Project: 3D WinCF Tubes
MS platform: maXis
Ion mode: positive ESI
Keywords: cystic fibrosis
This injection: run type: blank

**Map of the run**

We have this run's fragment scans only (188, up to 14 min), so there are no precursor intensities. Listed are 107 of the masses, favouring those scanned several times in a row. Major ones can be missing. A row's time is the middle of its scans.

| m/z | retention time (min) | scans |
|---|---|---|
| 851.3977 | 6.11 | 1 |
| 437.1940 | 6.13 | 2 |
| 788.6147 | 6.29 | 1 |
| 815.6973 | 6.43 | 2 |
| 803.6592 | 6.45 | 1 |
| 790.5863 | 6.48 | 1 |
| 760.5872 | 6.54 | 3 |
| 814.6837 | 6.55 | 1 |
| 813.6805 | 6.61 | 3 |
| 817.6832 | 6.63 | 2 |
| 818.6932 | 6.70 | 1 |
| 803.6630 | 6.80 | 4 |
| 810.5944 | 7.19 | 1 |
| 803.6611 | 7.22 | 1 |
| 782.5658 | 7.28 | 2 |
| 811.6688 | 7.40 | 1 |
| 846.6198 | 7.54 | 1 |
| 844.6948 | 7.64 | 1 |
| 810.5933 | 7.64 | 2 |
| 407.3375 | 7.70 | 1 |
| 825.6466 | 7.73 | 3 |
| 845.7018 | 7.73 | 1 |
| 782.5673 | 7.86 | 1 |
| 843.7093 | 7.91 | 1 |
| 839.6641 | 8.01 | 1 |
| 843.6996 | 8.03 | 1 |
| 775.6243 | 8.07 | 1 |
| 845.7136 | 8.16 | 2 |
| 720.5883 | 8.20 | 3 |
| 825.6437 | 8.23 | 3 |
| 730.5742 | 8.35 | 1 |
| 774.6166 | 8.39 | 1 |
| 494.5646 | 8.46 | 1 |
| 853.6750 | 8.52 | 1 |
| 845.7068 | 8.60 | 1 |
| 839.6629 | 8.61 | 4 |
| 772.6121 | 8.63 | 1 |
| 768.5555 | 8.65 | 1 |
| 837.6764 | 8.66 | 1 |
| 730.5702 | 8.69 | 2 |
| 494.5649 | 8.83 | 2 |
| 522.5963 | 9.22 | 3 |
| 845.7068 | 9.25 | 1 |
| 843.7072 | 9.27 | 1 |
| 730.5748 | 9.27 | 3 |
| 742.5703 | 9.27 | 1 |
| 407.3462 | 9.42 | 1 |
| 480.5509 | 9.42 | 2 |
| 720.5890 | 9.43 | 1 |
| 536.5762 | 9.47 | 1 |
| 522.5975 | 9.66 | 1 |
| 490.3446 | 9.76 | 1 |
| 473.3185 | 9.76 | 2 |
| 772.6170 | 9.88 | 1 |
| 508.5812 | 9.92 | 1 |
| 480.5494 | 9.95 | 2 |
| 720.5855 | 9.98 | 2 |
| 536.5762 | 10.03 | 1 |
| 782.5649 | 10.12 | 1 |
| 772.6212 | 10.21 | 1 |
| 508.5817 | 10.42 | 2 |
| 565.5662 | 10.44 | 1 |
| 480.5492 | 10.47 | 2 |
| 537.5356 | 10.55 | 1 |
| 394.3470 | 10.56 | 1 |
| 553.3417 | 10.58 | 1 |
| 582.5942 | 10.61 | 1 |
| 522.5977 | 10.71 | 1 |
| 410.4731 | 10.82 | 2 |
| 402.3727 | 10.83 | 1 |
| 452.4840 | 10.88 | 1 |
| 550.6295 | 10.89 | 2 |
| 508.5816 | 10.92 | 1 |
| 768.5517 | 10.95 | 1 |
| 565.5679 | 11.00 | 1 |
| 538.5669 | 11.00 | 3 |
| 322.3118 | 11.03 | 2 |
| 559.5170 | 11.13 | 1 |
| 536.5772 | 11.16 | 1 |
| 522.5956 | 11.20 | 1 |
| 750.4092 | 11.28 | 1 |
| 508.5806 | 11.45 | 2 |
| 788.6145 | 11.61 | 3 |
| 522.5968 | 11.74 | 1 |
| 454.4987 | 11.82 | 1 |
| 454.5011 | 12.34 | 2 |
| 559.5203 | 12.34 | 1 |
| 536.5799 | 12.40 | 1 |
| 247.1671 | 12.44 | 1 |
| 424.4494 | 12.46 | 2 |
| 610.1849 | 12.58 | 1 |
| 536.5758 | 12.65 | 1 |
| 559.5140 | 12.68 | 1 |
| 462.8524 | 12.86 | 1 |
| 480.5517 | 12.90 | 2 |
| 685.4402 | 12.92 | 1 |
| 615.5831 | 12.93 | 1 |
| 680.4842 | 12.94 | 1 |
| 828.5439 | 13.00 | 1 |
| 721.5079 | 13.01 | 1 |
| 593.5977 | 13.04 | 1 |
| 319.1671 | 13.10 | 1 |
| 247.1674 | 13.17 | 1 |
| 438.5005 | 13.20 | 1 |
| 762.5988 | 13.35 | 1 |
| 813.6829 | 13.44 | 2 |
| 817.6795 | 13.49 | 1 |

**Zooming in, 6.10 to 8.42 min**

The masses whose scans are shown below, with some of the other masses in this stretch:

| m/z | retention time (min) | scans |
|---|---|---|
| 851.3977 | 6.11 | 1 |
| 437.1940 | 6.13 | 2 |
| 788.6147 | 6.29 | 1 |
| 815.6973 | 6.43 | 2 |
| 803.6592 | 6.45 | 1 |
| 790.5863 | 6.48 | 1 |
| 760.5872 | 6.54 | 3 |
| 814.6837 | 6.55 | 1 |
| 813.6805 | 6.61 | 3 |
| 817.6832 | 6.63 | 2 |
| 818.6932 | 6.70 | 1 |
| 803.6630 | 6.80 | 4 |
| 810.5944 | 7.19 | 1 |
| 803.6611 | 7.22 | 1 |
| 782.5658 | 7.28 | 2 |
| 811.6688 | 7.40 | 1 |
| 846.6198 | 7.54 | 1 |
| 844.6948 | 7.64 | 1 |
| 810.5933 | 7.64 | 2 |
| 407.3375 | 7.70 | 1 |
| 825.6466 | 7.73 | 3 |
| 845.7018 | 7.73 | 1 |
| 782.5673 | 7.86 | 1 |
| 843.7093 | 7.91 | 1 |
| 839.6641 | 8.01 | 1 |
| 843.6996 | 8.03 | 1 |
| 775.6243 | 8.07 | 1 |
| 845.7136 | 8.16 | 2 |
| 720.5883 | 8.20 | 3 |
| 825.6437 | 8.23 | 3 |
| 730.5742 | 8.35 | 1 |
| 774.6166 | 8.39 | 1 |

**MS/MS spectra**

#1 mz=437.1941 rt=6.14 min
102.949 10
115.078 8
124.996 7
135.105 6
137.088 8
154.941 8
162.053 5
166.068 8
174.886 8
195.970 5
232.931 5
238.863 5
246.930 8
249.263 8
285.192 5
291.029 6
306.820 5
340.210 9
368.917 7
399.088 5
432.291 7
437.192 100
Tentative composition C24H30NaO6+. This scan alone may not settle the call.

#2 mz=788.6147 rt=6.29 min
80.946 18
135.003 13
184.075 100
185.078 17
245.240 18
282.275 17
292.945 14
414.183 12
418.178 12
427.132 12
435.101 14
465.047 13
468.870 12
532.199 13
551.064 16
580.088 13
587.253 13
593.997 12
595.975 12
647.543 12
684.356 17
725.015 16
Likely the lipid PC 36:1 (C44H86NO8P, [M+H]+).

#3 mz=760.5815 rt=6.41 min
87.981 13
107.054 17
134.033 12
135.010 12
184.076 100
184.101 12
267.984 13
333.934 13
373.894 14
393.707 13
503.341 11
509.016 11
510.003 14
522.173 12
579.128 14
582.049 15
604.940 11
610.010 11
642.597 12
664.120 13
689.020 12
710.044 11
Likely the lipid PC 34:1 (C42H82NO8P, [M+H]+). Much of the strong signal is not assigned to this ion.

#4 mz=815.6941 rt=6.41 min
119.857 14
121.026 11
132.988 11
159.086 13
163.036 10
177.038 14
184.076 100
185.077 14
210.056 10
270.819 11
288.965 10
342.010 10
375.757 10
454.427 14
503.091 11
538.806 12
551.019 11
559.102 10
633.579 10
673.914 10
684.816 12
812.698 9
Tentative composition C47H96N2O6P+. This scan alone may not settle the call.

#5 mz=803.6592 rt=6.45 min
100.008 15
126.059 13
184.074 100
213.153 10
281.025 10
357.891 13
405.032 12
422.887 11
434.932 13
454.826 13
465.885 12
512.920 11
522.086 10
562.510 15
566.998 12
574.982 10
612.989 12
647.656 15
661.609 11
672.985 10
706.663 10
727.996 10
Tentative composition C45H92N2O7P+.

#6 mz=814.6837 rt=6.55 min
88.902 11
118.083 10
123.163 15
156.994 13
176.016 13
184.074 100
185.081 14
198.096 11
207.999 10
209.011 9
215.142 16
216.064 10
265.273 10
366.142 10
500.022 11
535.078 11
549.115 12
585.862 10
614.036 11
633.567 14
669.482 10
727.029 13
Tentative composition C47H94N2O6P+. What was isolated is the M+1 isotope of that ion.

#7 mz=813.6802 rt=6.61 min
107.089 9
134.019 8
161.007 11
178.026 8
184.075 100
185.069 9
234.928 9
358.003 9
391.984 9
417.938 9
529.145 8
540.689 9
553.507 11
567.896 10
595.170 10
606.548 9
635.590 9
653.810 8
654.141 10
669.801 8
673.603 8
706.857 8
Lipid: SM 42:2;O2 (C47H93N2O6P, [M+H]+).

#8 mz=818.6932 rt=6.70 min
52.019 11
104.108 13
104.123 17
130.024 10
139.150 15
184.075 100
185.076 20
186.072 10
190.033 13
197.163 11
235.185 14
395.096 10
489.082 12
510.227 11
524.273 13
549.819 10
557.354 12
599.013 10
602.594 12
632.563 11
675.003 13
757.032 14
Small ions: 52.019 C3H2N+.

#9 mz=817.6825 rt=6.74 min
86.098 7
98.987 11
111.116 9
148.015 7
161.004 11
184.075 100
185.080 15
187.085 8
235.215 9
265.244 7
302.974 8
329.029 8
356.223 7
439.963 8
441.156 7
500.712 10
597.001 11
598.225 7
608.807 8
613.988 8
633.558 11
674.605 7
A weak lead: PC O-38:2, C46H90NO7P, [M+NH4]+. This scan alone may not settle the call. (p = 0.67)

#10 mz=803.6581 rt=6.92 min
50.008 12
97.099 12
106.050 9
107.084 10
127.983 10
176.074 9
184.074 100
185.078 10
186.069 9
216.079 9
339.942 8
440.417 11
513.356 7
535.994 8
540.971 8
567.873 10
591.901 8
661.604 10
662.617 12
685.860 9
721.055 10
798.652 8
Tentative composition C45H92N2O7P+.

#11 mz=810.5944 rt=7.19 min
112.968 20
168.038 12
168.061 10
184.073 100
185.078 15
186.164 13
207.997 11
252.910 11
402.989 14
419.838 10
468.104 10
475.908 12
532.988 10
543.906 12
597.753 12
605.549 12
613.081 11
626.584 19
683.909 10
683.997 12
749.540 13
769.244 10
The ion is C46H85NO8P+. This scan alone may not settle the call.

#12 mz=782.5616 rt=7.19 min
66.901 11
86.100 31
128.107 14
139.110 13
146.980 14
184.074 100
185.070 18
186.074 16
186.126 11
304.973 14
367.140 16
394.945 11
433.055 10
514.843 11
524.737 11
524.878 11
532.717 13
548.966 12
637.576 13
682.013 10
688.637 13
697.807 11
Tentative composition C44H81NO8P+. This scan alone may not settle the call.

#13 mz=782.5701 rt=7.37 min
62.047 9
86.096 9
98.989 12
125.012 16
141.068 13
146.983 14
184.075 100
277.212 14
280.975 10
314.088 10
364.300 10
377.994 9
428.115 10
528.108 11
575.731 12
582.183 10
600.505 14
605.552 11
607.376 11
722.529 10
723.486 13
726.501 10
Precursor loses C4H8 to 726.501. Likely the lipid PC 36:4 (C44H80NO8P, [M+H]+). (p = 0.74)

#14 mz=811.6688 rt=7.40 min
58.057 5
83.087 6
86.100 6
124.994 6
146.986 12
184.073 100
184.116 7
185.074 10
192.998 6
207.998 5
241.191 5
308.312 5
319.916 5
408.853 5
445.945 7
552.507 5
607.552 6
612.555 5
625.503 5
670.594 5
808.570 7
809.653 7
Ion C47H92N2O6P+, likely [M+H]+ of C47H91N2O6P; structure open. (p = 0.89) Class: Sphingolipids.

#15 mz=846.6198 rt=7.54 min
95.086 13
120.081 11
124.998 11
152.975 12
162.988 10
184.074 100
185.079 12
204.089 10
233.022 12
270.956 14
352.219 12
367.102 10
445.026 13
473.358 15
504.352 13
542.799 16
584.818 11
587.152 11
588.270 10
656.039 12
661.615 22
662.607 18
Likely the lipid PS 40:1 (C46H88NO10P, [M+H]+). (p = 0.74)

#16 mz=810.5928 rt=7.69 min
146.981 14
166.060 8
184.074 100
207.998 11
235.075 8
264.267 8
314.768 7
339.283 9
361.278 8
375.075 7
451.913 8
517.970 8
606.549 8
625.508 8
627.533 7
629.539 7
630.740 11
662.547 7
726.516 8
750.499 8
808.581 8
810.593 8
Likely the lipid PC 38:4 (C46H84NO8P, [M+H]+). This scan alone may not settle the call. (p = 0.73)

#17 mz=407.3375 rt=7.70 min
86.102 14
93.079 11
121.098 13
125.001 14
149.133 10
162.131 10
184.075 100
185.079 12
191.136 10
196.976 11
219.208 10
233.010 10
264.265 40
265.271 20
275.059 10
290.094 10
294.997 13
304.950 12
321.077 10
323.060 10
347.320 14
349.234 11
Small ions: 149.133 C11H17+.

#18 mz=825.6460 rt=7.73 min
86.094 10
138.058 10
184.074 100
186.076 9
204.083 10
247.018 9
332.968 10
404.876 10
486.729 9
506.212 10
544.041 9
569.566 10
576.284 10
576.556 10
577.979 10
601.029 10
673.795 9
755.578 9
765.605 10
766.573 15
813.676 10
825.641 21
Precursor loses C3H9N to 766.573. Tentative composition C47H90N2O7P+.

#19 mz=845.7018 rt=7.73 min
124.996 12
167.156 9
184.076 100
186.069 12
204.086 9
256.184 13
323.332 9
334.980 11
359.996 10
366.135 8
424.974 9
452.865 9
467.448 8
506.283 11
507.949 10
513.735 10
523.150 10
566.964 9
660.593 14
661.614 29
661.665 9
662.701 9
A weak lead: PC O-40:2, C48H94NO7P, [M+NH4]+. This scan alone may not settle the call. (p = 0.59)

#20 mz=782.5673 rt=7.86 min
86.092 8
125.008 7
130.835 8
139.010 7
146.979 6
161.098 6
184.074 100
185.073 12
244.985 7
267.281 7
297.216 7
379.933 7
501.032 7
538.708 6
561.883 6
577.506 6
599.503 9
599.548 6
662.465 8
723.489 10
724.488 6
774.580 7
Precursor loses C3H9N to 723.489. Likely the lipid PC 36:4 (C44H80NO8P, [M+H]+). (p = 0.90)

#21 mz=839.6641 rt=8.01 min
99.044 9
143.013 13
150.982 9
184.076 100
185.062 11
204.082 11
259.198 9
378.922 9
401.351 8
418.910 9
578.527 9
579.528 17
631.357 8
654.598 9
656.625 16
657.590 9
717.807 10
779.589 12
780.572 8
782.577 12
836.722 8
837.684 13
Likely the lipid PC O-40:5 (C48H88NO7P, [M+NH4]+). (p = 0.74)

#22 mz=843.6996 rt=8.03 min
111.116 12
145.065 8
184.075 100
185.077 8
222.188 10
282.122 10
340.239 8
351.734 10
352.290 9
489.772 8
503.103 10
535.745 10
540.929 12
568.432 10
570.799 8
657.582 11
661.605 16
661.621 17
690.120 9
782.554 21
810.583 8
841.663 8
A weak lead: PC O-40:3, C48H92NO7P, [M+NH4]+. This scan alone may not settle the call. (p = 0.68)

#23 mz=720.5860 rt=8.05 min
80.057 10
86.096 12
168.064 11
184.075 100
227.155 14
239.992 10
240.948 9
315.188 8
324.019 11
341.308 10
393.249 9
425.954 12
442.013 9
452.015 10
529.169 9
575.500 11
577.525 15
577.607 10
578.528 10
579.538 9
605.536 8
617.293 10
Level 3: PC O-32:0 | C40H82NO7P | [M+H]+.

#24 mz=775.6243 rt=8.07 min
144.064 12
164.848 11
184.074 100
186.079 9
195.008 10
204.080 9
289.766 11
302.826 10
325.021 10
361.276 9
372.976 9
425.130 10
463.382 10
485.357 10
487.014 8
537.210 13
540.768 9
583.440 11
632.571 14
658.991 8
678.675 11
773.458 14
Tentative composition C43H88N2O7P+.

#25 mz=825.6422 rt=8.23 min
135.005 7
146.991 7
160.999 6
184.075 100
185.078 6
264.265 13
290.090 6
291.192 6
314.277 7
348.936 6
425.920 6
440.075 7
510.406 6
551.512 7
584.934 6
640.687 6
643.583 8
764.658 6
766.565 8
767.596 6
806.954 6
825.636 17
Tentative composition C47H90N2O7P+.

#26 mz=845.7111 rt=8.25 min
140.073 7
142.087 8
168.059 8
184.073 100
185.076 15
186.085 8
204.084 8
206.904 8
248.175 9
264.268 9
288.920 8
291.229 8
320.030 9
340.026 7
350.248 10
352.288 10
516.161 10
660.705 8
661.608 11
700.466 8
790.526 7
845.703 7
A weak lead: PC O-40:2, C48H94NO7P, [M+NH4]+. (p = 0.57)

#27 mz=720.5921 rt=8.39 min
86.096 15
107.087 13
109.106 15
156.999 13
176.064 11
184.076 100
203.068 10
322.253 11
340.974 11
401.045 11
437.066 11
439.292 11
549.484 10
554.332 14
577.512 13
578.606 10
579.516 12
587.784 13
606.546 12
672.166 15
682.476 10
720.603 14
Likely the lipid PC O-32:0 (C40H82NO7P, [M+H]+). (p = 0.74)

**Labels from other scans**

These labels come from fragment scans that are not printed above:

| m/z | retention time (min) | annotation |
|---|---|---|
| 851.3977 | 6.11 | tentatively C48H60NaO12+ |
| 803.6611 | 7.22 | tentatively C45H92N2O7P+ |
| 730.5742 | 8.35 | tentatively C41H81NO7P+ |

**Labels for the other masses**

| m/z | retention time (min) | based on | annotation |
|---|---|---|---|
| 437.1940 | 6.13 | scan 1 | tentatively C24H30NaO6+ |
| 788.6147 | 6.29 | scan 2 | likely PC 36:1, C44H86NO8P [M+H]+ |
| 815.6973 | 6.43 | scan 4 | tentatively C47H96N2O6P+ |
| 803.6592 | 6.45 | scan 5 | tentatively C45H92N2O7P+ |
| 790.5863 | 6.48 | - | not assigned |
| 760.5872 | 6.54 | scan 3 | likely PC 34:1, C42H82NO8P [M+H]+ (the spectrum may be mixed) |
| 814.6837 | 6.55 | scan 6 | perhaps an isotope peak of C47H94N2O6P+ |
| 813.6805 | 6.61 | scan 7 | SM 42:2;O2, C47H93N2O6P [M+H]+ |
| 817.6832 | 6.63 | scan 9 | tentatively PC O-38:2, C46H90NO7P [M+NH4]+ |
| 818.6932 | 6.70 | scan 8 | not assigned |
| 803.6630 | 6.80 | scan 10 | tentatively C45H92N2O7P+ |
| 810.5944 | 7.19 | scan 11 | probably C46H85NO8P+ |
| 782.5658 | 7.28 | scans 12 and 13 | likely PC 36:4, C44H80NO8P [M+H]+ |
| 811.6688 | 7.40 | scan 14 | probably C47H91N2O6P [M+H]+ |
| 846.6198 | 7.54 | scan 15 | likely PS 40:1, C46H88NO10P [M+H]+ |
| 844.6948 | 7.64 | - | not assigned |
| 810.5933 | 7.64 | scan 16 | likely PC 38:4, C46H84NO8P [M+H]+ |
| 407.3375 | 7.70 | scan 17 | not assigned |
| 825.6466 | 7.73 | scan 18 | tentatively C47H90N2O7P+ |
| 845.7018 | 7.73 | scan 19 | tentatively PC O-40:2, C48H94NO7P [M+NH4]+ |
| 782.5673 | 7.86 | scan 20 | likely PC 36:4, C44H80NO8P [M+H]+ |
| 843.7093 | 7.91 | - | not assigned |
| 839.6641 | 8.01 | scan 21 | likely PC O-40:5, C48H88NO7P [M+NH4]+ |
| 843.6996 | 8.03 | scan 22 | tentatively PC O-40:3, C48H92NO7P [M+NH4]+ |
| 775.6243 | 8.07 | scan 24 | tentatively C43H88N2O7P+ |
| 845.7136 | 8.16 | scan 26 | tentatively PC O-40:2, C48H94NO7P [M+NH4]+ |
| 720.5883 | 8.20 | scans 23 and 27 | PC O-32:0, C40H82NO7P [M+H]+ |
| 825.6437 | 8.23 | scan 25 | tentatively C47H90N2O7P+ |
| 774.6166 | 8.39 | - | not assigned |